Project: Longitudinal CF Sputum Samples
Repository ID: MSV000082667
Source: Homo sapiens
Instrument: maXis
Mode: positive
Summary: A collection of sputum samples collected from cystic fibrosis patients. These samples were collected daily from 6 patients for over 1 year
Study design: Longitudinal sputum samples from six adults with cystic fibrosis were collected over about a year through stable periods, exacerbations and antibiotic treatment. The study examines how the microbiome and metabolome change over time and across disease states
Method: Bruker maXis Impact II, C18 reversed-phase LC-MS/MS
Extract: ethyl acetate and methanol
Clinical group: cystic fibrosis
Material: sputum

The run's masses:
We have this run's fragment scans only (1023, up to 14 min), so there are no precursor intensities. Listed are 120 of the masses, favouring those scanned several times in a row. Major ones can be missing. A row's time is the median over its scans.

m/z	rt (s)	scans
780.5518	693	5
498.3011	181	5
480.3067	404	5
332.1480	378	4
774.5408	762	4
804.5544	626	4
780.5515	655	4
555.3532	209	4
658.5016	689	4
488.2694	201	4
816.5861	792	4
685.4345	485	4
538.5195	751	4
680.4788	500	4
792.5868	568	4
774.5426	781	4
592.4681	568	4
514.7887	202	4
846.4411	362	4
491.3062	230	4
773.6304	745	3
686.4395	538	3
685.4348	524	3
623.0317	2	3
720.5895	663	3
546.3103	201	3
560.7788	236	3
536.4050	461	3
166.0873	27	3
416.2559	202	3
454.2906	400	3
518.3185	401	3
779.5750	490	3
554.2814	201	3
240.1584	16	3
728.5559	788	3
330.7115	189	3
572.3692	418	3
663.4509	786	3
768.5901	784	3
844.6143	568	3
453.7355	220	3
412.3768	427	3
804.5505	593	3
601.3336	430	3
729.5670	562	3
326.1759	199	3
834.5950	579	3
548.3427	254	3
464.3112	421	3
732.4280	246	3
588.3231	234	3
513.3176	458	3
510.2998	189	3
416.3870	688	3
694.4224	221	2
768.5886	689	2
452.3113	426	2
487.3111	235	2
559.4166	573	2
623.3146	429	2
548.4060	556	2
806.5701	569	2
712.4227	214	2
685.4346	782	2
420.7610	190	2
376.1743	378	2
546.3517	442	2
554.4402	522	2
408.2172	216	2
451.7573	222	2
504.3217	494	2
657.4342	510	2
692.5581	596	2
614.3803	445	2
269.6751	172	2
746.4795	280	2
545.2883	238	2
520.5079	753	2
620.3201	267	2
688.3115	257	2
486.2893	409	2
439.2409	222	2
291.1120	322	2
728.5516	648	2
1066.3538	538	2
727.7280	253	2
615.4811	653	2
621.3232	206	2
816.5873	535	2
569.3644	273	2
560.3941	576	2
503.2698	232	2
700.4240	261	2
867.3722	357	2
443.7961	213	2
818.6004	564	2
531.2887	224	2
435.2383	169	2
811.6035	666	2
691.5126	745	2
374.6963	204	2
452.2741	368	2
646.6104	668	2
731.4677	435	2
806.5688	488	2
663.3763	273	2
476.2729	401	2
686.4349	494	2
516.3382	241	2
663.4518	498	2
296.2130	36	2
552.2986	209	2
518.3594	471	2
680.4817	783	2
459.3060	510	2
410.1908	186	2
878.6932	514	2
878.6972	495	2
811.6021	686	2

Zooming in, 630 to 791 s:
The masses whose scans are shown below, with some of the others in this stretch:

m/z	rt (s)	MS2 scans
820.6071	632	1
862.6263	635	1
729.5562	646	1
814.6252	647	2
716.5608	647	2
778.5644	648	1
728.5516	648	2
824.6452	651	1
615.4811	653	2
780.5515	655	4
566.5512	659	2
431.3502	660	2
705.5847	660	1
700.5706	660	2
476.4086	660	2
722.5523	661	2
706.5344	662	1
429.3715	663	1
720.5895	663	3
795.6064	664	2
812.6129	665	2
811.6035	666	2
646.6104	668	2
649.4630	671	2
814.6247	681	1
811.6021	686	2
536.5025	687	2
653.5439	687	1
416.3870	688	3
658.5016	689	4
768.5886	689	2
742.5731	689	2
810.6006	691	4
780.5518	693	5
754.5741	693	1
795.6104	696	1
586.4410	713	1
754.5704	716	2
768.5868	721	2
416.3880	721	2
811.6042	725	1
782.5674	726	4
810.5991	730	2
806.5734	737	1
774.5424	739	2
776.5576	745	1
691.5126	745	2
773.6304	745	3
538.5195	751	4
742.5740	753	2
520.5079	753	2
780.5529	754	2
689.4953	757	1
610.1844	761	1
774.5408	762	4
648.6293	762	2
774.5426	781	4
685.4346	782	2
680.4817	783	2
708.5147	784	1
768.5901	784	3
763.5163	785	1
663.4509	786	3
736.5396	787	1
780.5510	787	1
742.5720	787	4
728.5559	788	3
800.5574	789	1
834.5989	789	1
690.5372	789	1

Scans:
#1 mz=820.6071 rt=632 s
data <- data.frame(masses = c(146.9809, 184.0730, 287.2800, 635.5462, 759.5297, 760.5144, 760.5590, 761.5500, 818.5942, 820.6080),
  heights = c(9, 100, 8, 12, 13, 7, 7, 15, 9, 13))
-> Tentatively the lipid PC 36:1;O2 (C44H86NO10P, [M+H]+).
Peak assignments: m/z 820.6080 C44H87NO10P+ precursor | m/z 184.0730 C5H15NO4P+

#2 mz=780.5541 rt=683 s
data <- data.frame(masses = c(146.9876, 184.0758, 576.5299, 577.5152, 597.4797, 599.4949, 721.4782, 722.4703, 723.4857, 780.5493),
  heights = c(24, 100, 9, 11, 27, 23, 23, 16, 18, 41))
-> Best ion formula, uncertain: C44H79NO8P+.
Peak assignments: m/z 780.5493 C44H79NO8P+ precursor | m/z 722.4703 C40H69NO8P+ loss of C4H10 | m/z 721.4782 C41H70O8P+ loss of C3H9N | m/z 577.5152 C37H69O4+ | m/z 184.0758 C12H10NO+

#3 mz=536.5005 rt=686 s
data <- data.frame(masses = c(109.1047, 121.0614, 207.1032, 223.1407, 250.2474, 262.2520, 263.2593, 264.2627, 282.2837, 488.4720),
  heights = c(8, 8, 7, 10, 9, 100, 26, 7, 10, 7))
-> Tentatively the lipid Cer 34:2;O2 (C34H65NO3, [M+H]+).
Peak assignments: m/z 262.2520 C18H32N+

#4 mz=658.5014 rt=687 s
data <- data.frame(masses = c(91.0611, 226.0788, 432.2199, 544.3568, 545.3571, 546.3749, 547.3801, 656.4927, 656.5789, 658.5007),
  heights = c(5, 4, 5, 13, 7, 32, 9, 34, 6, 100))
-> Candidate ion formulas, none certain: C40H68NO6+ 0.24. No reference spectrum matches.

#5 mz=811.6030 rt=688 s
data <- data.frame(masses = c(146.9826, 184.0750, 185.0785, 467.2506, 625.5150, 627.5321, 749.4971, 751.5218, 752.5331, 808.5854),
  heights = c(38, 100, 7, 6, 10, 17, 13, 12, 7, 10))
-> Tentatively the lipid PC 38:4 (C46H84NO8P, [M+H]+). The selected precursor is its M+1 isotope peak.

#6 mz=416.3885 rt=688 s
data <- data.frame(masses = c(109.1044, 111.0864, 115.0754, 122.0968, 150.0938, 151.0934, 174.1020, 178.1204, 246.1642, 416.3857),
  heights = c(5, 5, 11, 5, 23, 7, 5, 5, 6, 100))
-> Best ion formula, uncertain: C28H50NO+. A better scan would help confirm this.

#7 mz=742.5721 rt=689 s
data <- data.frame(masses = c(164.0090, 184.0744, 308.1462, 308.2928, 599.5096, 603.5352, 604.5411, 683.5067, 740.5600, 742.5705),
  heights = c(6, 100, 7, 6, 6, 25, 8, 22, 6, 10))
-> Probably PC O-34:3, C42H80NO7P, as [M+H]+.
Peak assignments: m/z 742.5705 C42H81NO7P+ precursor | m/z 603.5352 C39H71O4+ loss of C3H10NO3P | m/z 308.2928 C20H38NO+ | m/z 164.0090 C4H7NO4P+

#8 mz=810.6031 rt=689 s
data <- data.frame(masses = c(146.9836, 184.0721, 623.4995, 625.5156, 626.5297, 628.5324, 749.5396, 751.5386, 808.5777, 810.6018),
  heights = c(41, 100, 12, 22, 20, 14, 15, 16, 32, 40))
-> Likely formula C46H84NO8P ([M+H]+, ion C46H85NO8P+). Class: Glycerophospholipids.
Peak assignments: m/z 810.6018 C46H85NO8P+ precursor | m/z 749.5396 C44H78O7P+ loss of C2H7NO | m/z 623.4995 C34H72O7P+ loss of C12H13NO | m/z 184.0721 C5H15NO4P+ | m/z 146.9836 C4H4O4P+

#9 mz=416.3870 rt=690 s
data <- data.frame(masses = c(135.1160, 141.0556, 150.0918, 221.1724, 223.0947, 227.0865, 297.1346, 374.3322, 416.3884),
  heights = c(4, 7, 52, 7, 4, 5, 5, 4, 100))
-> Best ion formula, uncertain: C28H50NO+. A better scan would help confirm this.
Peak assignments: m/z 416.3884 C28H50NO+ precursor | m/z 150.0918 C9H12NO+ | m/z 135.1160 C10H15+
Structure candidates for C28H49NO [M+H]+, most likely first: CC(C)CCCC(C)C1CCC2C3C(C)CC4N(C)C(=O)CCC4(C)C3CCC12C 14% | Cc1c(N)cc2c(c1C)OC(C)(CCCC(C)CCCC(C)CCCC(C)C)CC2 5% | Cc1cc(N)c(C)c2c1OC(C)(CCCC(C)CCCC(C)CCCC(C)C)CC2 4% | CC(C)CCCC(C)C1CCNC2(C)C3=CCC4CC(O)CCC4(C)C3CCC12C 3% | none of these 74%

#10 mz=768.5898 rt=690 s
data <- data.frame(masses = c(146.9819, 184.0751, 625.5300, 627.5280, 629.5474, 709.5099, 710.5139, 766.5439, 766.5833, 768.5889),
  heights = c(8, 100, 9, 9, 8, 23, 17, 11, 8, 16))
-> Likely formula C44H82NO7P ([M+H]+, ion C44H83NO7P+). Class: Glycerophospholipids.
Peak assignments: m/z 710.5139 C40H73NO7P+ loss of C4H10 | m/z 709.5099 C41H74O7P+ loss of C3H9N | m/z 629.5474 C41H73O4+ loss of C3H10NO3P | m/z 625.5300 C38H74O4P+ loss of C6H9NO3 | m/z 184.0751 C12H10NO+

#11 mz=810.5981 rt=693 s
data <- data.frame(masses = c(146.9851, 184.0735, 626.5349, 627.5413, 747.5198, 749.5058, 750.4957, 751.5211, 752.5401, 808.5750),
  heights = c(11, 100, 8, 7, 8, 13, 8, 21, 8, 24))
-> Likely formula C46H84NO8P ([M+H]+, ion C46H85NO8P+). Class: Glycerophospholipids.
Peak assignments: m/z 751.5211 C43H76O8P+ loss of C3H9N | m/z 146.9851 C4H4O4P+

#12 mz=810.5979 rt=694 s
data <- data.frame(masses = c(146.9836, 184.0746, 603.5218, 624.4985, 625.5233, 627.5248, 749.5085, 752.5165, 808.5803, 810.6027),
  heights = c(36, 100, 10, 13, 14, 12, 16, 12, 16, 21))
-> Likely formula C46H84NO8P ([M+H]+, ion C46H85NO8P+). Class: Glycerophospholipids.
Peak assignments: m/z 810.6027 C46H85NO8P+ precursor | m/z 752.5165 C42H75NO8P+ loss of C4H10 | m/z 624.4985 C33H71NO7P+ loss of C13H14O | m/z 184.0746 C12H10NO+ | m/z 146.9836 C4H4O4P+

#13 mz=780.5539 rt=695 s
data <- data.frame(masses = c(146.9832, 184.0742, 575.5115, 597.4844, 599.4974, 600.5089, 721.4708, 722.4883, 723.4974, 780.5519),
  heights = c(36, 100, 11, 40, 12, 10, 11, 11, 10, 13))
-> Ion formula C42H80NNaO8P+; adduct and structure open. Class: Glycerophospholipids. A better scan would help confirm this.
Peak assignments: m/z 780.5519 C42H80NNaO8P+ precursor | m/z 723.4974 C39H73NaO8P+ loss of C3H7N | m/z 721.4708 C39H71NaO8P+ loss of C3H9N | m/z 146.9832 C4H4O4P+

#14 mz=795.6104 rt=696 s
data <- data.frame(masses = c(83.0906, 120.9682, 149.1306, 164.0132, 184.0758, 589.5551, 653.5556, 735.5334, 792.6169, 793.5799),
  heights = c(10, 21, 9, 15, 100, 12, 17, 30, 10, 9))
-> Best ion formula, uncertain: C46H85NO7P+. The selected precursor is its M+1 isotope peak.

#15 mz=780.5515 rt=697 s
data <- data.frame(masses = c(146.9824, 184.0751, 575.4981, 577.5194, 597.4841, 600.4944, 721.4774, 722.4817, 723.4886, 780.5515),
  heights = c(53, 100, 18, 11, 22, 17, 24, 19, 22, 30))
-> Best ion formula, uncertain: C42H80NNaO8P+. Class: Glycerophospholipids.
Peak assignments: m/z 780.5515 C42H80NNaO8P+ precursor | m/z 723.4886 C39H73NaO8P+ loss of C3H7N | m/z 721.4774 C39H71NaO8P+ loss of C3H9N | m/z 184.0751 C12H10NO+

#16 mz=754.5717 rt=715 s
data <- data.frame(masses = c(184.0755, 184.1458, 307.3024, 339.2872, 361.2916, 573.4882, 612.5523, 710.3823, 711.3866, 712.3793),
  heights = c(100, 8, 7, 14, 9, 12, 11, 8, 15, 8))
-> Best ion formula, uncertain: C43H81NO7P+. Class: Glycerophospholipids.
Peak assignments: m/z 573.4882 C37H65O4+ loss of C6H16NO3P | m/z 339.2872 C21H39O3+ | m/z 184.0755 C12H10NO+

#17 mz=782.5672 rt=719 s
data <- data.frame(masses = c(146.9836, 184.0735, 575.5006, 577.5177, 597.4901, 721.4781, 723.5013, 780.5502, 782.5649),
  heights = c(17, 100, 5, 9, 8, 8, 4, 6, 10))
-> Likely formula C44H80NO8P ([M+H]+, ion C44H81NO8P+). Class: Glycerophospholipids.
Peak assignments: m/z 782.5649 C44H81NO8P+ precursor | m/z 597.4901 C39H65O4+ | m/z 577.5177 C37H69O4+ | m/z 575.5006 C37H67O4+ | m/z 146.9836 C4H4O4P+

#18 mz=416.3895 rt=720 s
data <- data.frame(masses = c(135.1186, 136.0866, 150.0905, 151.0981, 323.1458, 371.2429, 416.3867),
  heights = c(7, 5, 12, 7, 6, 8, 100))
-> Best ion formula, uncertain: C28H50NO+. A better scan would help confirm this.
Peak assignments: m/z 416.3867 C28H50NO+ precursor | m/z 150.0905 C9H12NO+
Structure candidates for C28H49NO [M+H]+, most likely first: Cc1c(N)cc2c(c1C)OC(C)(CCCC(C)CCCC(C)CCCC(C)C)CC2 8% | Cc1cc2c(c(C)c1O)CCC(C)(CCCC(C)CCCC(C)CCCC(C)C)N2 7% | none of these 85%

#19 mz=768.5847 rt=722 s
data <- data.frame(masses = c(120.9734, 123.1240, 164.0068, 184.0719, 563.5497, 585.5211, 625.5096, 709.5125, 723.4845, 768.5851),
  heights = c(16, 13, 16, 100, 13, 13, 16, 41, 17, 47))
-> Probably PC O-36:4, C44H82NO7P, as [M+H]+. A better scan would help confirm this.
Peak assignments: m/z 768.5851 C44H83NO7P+ precursor | m/z 709.5125 C41H74O7P+ loss of C3H9N | m/z 585.5211 C39H69O3+ loss of C5H14NO4P | m/z 563.5497 C41H71+ | m/z 184.0719 C5H15NO4P+

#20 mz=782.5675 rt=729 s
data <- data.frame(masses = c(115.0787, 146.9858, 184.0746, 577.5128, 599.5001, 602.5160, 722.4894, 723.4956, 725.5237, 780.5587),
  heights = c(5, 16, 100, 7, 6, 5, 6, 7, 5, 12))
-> Best ion formula, uncertain: C44H81NO8P+. Class: Glycerophospholipids.
Peak assignments: m/z 723.4956 C41H72O8P+ loss of C3H9N | m/z 602.5160 C38H68NO4+ loss of C6H13O4P | m/z 599.5001 C39H67O4+ loss of C5H14NO4P | m/z 184.0746 C12H10NO+

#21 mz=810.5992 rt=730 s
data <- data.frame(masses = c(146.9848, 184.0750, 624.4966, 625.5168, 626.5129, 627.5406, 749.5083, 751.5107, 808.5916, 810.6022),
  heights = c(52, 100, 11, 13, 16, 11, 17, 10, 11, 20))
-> Likely formula C46H84NO8P ([M+H]+, ion C46H85NO8P+). Class: Glycerophospholipids.
Peak assignments: m/z 810.6022 C46H85NO8P+ precursor | m/z 624.4966 C33H71NO7P+ loss of C13H14O | m/z 184.0750 C12H10NO+ | m/z 146.9848 C4H4O4P+

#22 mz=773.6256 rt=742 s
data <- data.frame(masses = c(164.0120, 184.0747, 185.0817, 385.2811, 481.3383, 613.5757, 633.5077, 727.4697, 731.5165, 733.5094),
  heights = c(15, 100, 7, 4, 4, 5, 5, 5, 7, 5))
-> Tentatively the lipid PC O-36:2 (C44H86NO7P, [M+H]+). The selected precursor is its M+1 isotope peak.

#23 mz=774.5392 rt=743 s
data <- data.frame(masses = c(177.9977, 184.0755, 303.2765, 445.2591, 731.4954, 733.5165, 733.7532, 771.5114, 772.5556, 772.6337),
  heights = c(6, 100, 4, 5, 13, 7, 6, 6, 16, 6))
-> Best ion formula, uncertain: C45H77NO7P+. A better scan would help confirm this.
Peak assignments: m/z 733.5165 C43H74O7P+ loss of C2H3N | m/z 731.4954 C43H72O7P+ loss of C2H5N | m/z 184.0755 C12H10NO+

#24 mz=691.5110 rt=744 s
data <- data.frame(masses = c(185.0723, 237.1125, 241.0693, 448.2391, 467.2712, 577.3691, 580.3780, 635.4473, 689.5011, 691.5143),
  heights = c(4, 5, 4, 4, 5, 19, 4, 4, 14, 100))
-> Best ion formula, uncertain: C39H72NaO8+. This ion alone may not settle the call.

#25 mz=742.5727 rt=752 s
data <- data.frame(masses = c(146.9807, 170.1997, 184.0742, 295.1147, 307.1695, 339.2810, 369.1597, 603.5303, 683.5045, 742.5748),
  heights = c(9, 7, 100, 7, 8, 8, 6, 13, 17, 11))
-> Probably PC O-34:3, C42H80NO7P, as [M+H]+.
Peak assignments: m/z 742.5748 C42H81NO7P+ precursor | m/z 683.5045 C39H72O7P+ loss of C3H9N | m/z 307.1695 C21H23O2+

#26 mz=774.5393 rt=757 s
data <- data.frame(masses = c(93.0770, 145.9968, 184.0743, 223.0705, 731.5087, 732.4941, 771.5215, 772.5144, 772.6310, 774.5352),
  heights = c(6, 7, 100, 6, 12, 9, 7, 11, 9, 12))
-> Best ion formula, uncertain: C45H77NO7P+.
Peak assignments: m/z 774.5352 C45H77NO7P+ precursor | m/z 732.4941 C42H71NO7P+ loss of C3H6 | m/z 223.0705 C8H16O5P+

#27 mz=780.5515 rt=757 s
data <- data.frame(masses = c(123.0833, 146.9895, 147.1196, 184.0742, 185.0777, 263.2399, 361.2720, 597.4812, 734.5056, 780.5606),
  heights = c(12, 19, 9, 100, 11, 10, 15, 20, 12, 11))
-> Likely formula C44H78NO8P ([M+H]+, ion C44H79NO8P+). Class: Glycerophospholipids.
Peak assignments: m/z 780.5606 C44H79NO8P+ precursor | m/z 734.5056 C42H73NO7P+ loss of C2H6O | m/z 361.2720 C23H37O3+

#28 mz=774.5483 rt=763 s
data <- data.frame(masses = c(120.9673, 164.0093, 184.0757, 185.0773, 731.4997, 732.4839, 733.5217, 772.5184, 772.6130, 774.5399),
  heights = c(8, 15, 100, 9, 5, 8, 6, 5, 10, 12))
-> Best ion formula, uncertain: C45H77NO7P+. Class: Glycerophospholipids. A better scan would help confirm this.
Peak assignments: m/z 774.5399 C45H77NO7P+ precursor | m/z 731.4997 C43H72O7P+ loss of C2H5N | m/z 184.0757 C12H10NO+ | m/z 164.0093 C4H7NO4P+ | m/z 120.9673 C2H2O4P+

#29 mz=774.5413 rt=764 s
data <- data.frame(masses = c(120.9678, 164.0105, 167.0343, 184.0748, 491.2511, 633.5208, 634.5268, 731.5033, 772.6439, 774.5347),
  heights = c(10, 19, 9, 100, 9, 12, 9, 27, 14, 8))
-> Best ion formula, uncertain: C45H77NO7P+.
Peak assignments: m/z 774.5347 C45H77NO7P+ precursor | m/z 731.5033 C43H72O7P+ loss of C2H5N | m/z 634.5268 C39H73NO3P+ loss of C6H4O4 | m/z 491.2511 C27H40O6P+ | m/z 184.0748 C12H10NO+ | m/z 167.0343 C8H7O4+ | m/z 164.0105 C4H7NO4P+ | m/z 120.9678 C2H2O4P+

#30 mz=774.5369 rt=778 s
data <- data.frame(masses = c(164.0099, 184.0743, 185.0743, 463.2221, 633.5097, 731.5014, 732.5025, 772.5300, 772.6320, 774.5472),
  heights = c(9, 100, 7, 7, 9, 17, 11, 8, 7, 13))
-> Likely formula C45H76NO7P ([M+H]+, ion C45H77NO7P+). Class: Glycerophospholipids. A better scan would help confirm this.
Peak assignments: m/z 774.5472 C45H77NO7P+ precursor | m/z 731.5014 C43H72O7P+ loss of C2H5N | m/z 463.2221 C25H36O6P+ | m/z 164.0099 C4H7NO4P+

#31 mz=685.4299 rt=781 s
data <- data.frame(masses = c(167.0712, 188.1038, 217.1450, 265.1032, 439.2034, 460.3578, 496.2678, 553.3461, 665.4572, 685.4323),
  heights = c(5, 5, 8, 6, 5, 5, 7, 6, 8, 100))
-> Best ion formula, uncertain: C42H63NaO4P+. A better scan would help confirm this.

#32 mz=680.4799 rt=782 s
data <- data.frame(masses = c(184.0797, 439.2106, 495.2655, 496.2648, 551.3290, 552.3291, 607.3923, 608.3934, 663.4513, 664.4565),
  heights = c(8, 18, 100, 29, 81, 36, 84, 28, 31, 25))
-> [M+NH4]+ of C42H63O4P; best candidate, uncertain: Tris(2,4-di-tert-butylphenyl)phosphate, CC(C)(C)c1ccc(OP(=O)(Oc2ccc(C(C)(C)C)cc2C(C)(C)C)Oc2ccc(C(C)(C)C)cc2C(C)(C)C)c(C(C)(C)C)c1.
Peak assignments: m/z 663.4513 C42H64O4P+ loss of NH3 | m/z 607.3923 C38H56O4P+ loss of C4H11N | m/z 551.3290 C34H48O4P+ loss of C8H19N | m/z 495.2655 C30H40O4P+ loss of C12H27N
Structure candidates for C42H63O4P [M+NH4]+, most likely first: Tris(2,4-di-tert-butylphenyl)phosphate, CC(C)(C)c1ccc(OP(=O)(Oc2ccc(C(C)(C)C)cc2C(C)(C)C)Oc2ccc(C(C)(C)C)cc2C(C)(C)C)c(C(C)(C)C)c1 61% | none of these 39%

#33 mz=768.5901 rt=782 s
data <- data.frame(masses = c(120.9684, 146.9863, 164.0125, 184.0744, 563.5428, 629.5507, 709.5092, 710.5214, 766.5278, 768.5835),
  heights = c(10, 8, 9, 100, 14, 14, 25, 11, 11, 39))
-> Best ion formula, uncertain: C44H83NO7P+. Class: Glycerophospholipids.
Peak assignments: m/z 768.5835 C44H83NO7P+ precursor | m/z 709.5092 C41H74O7P+ loss of C3H9N | m/z 629.5507 C41H73O4+ loss of C3H10NO3P | m/z 120.9684 C2H2O4P+

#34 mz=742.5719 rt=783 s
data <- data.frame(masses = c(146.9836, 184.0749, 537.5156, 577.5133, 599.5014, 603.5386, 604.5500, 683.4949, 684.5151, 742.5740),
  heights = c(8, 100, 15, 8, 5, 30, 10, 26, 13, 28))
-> Likely formula C42H80NO7P ([M+H]+, ion C42H81NO7P+).
Peak assignments: m/z 742.5740 C42H81NO7P+ precursor | m/z 683.4949 C39H72O7P+ loss of C3H9N | m/z 603.5386 C39H71O4+ loss of C3H10NO3P | m/z 599.5014 C39H67O4+ | m/z 184.0749 C12H10NO+ | m/z 146.9836 C4H4O4P+

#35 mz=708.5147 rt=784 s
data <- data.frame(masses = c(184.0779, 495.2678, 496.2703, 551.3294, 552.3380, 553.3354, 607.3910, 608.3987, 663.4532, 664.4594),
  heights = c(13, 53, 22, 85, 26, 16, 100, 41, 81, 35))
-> Mass differences fit C2H7N to 663.4532. Candidate ion formulas, none certain: C37H75NO9P+ 0.35. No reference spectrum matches.

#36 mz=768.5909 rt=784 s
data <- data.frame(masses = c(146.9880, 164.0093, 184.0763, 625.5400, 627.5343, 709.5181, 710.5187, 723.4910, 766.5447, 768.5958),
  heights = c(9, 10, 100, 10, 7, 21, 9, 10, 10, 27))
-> Best ion formula, uncertain: C44H83NO7P+. Class: Glycerophospholipids.
Peak assignments: m/z 768.5958 C44H83NO7P+ precursor | m/z 709.5181 C41H74O7P+ loss of C3H9N | m/z 627.5343 C41H71O4+ | m/z 184.0763 C12H10NO+ | m/z 164.0093 C4H7NO4P+

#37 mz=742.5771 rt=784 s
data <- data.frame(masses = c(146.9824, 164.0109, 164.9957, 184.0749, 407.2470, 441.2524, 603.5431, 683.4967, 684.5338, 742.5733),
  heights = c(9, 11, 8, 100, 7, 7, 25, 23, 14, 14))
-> Likely formula C42H80NO7P ([M+H]+, ion C42H81NO7P+). A better scan would help confirm this.
Peak assignments: m/z 742.5733 C42H81NO7P+ precursor | m/z 684.5338 C39H75NO6P+ loss of C3H6O | m/z 683.4967 C39H72O7P+ loss of C3H9N | m/z 603.5431 C36H76O4P+ loss of C6H5NO3 | m/z 184.0749 C12H10NO+ | m/z 164.9957 C4H6O5P+ | m/z 164.0109 C4H7NO4P+ | m/z 146.9824 C4H4O4P+

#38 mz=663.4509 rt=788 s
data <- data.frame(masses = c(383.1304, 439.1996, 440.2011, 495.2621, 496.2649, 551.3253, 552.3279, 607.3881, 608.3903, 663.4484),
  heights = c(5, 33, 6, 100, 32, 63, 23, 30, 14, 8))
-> Comes out with scan 32, and together they fit one molecule, C42H63O4P, as [M+NH4]+ there and [M+H]+ here. [M+H]+ of C42H63O4P; best candidate, uncertain: Tris(2,4-di-tert-butylphenyl)phosphate, CC(C)(C)c1ccc(OP(=O)(Oc2ccc(C(C)(C)C)cc2C(C)(C)C)Oc2ccc(C(C)(C)C)cc2C(C)(C)C)c(C(C)(C)C)c1. Class: Organic phosphoric acids and derivatives.
Peak assignments: m/z 663.4484 C42H64O4P+ precursor | m/z 607.3881 C38H56O4P+ loss of C4H8 | m/z 551.3253 C34H48O4P+ loss of C8H16 | m/z 495.2621 C30H40O4P+ loss of C12H24 | m/z 439.1996 C26H32O4P+
Structure candidates for C42H63O4P [M+H]+, most likely first: Tris(2,4-di-tert-butylphenyl)phosphate, CC(C)(C)c1ccc(OP(=O)(Oc2ccc(C(C)(C)C)cc2C(C)(C)C)Oc2ccc(C(C)(C)C)cc2C(C)(C)C)c(C(C)(C)C)c1 63% | none of these 37%

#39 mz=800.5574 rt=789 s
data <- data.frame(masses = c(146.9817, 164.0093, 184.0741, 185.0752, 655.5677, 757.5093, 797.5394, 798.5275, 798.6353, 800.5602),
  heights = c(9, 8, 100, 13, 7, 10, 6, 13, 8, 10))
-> Best ion formula, uncertain: C47H79NO7P+. A better scan would help confirm this.
Peak assignments: m/z 800.5602 C47H79NO7P+ precursor | m/z 757.5093 C45H74O7P+ loss of C2H5N | m/z 655.5677 C43H75O4+ loss of C4H4NO3P | m/z 164.0093 C4H7NO4P+

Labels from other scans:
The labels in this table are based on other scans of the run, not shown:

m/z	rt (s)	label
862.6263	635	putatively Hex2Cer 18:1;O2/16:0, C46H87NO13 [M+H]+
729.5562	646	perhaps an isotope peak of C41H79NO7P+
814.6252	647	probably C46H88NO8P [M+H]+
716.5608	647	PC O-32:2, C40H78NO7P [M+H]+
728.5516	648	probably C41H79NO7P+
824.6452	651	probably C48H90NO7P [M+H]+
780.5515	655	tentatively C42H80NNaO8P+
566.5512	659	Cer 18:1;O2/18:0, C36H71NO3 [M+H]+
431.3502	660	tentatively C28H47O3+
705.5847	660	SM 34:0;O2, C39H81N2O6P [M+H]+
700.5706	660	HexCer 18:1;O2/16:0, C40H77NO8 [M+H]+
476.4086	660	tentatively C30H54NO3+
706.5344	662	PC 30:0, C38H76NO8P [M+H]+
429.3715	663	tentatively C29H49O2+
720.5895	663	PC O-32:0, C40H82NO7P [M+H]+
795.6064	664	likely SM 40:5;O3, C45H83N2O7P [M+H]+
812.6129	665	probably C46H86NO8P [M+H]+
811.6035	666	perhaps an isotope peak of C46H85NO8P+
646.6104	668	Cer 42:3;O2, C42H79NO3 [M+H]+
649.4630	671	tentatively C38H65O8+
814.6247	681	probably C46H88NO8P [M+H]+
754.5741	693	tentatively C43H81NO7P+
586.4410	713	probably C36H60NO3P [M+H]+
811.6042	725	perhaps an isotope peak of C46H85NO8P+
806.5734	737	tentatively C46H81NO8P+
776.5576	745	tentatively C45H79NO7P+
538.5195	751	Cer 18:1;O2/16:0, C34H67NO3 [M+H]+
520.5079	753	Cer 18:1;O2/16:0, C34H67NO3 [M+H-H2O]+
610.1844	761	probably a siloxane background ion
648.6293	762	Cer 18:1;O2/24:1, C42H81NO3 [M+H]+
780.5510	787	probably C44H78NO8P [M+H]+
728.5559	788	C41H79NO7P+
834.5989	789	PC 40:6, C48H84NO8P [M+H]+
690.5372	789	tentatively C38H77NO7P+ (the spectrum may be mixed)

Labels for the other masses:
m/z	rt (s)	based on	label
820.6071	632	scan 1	tentatively PC 36:1;O2, C44H86NO10P [M+H]+
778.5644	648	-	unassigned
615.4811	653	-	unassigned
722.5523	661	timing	probably [M+Na]+ of the molecule that gives 700.5706 (HexCer 18:1;O2/16:0)
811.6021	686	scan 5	perhaps an isotope peak of C46H85NO8P+
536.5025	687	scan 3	tentatively Cer 34:2;O2, C34H65NO3 [M+H]+
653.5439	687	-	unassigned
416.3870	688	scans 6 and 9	tentatively C28H50NO+
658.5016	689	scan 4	unassigned
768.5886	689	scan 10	probably C44H82NO7P [M+H]+
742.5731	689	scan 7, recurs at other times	likely PC O-34:3, C42H80NO7P [M+H]+ (perhaps background, or a peak's tail)
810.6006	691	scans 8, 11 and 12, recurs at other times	probably C46H84NO8P [M+H]+ (perhaps background, or a peak's tail)
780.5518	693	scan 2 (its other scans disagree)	tentatively C44H79NO8P+
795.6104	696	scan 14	perhaps an isotope peak of C46H85NO7P+
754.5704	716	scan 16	tentatively C43H81NO7P+
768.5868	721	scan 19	likely PC O-36:4, C44H82NO7P [M+H]+
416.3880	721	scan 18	tentatively C28H50NO+
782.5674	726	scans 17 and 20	probably C44H80NO8P [M+H]+
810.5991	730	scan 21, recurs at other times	probably C46H84NO8P [M+H]+ (perhaps background, or a peak's tail)
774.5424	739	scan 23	tentatively C45H77NO7P+
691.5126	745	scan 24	tentatively C39H72NaO8+
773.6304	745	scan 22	perhaps an isotope peak of C44H87NO7P+
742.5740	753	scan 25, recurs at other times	likely PC O-34:3, C42H80NO7P [M+H]+ (perhaps background, or a peak's tail)
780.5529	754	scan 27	probably C44H78NO8P [M+H]+
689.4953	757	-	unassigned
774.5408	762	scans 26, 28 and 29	tentatively C45H77NO7P+
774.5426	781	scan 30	probably C45H76NO7P [M+H]+
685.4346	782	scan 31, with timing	probably [M+Na]+ of the molecule that gives 663.4509 (tentatively Tris(2,4-di-tert-butylphenyl)phosphate), usually a lab contaminant
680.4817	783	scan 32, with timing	probably [M+NH4]+ of the molecule that gives 663.4509 (tentatively Tris(2,4-di-tert-butylphenyl)phosphate), usually a lab contaminant
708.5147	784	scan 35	unassigned
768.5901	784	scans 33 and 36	tentatively C44H83NO7P+
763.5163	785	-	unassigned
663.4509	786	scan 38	tentatively Tris(2,4-di-tert-butylphenyl)phosphate, C42H63O4P [M+H]+, usually a lab contaminant
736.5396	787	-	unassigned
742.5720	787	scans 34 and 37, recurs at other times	probably C42H80NO7P [M+H]+ (perhaps background, or a peak's tail)
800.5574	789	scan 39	tentatively C47H79NO7P+

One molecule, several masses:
- At 660 s, 2 masses probably come from one molecule, HexCer 18:1;O2/16:0 (C40H77NO8): 700.5706 [M+H]+ and 722.5523 [M+Na]+.
- At 786 s, 3 masses probably come from one molecule, tentatively Tris(2,4-di-tert-butylphenyl)phosphate (C42H63O4P), usually a lab contaminant: 663.4509 [M+H]+, 685.4346 [M+Na]+ and 680.4817 [M+NH4]+.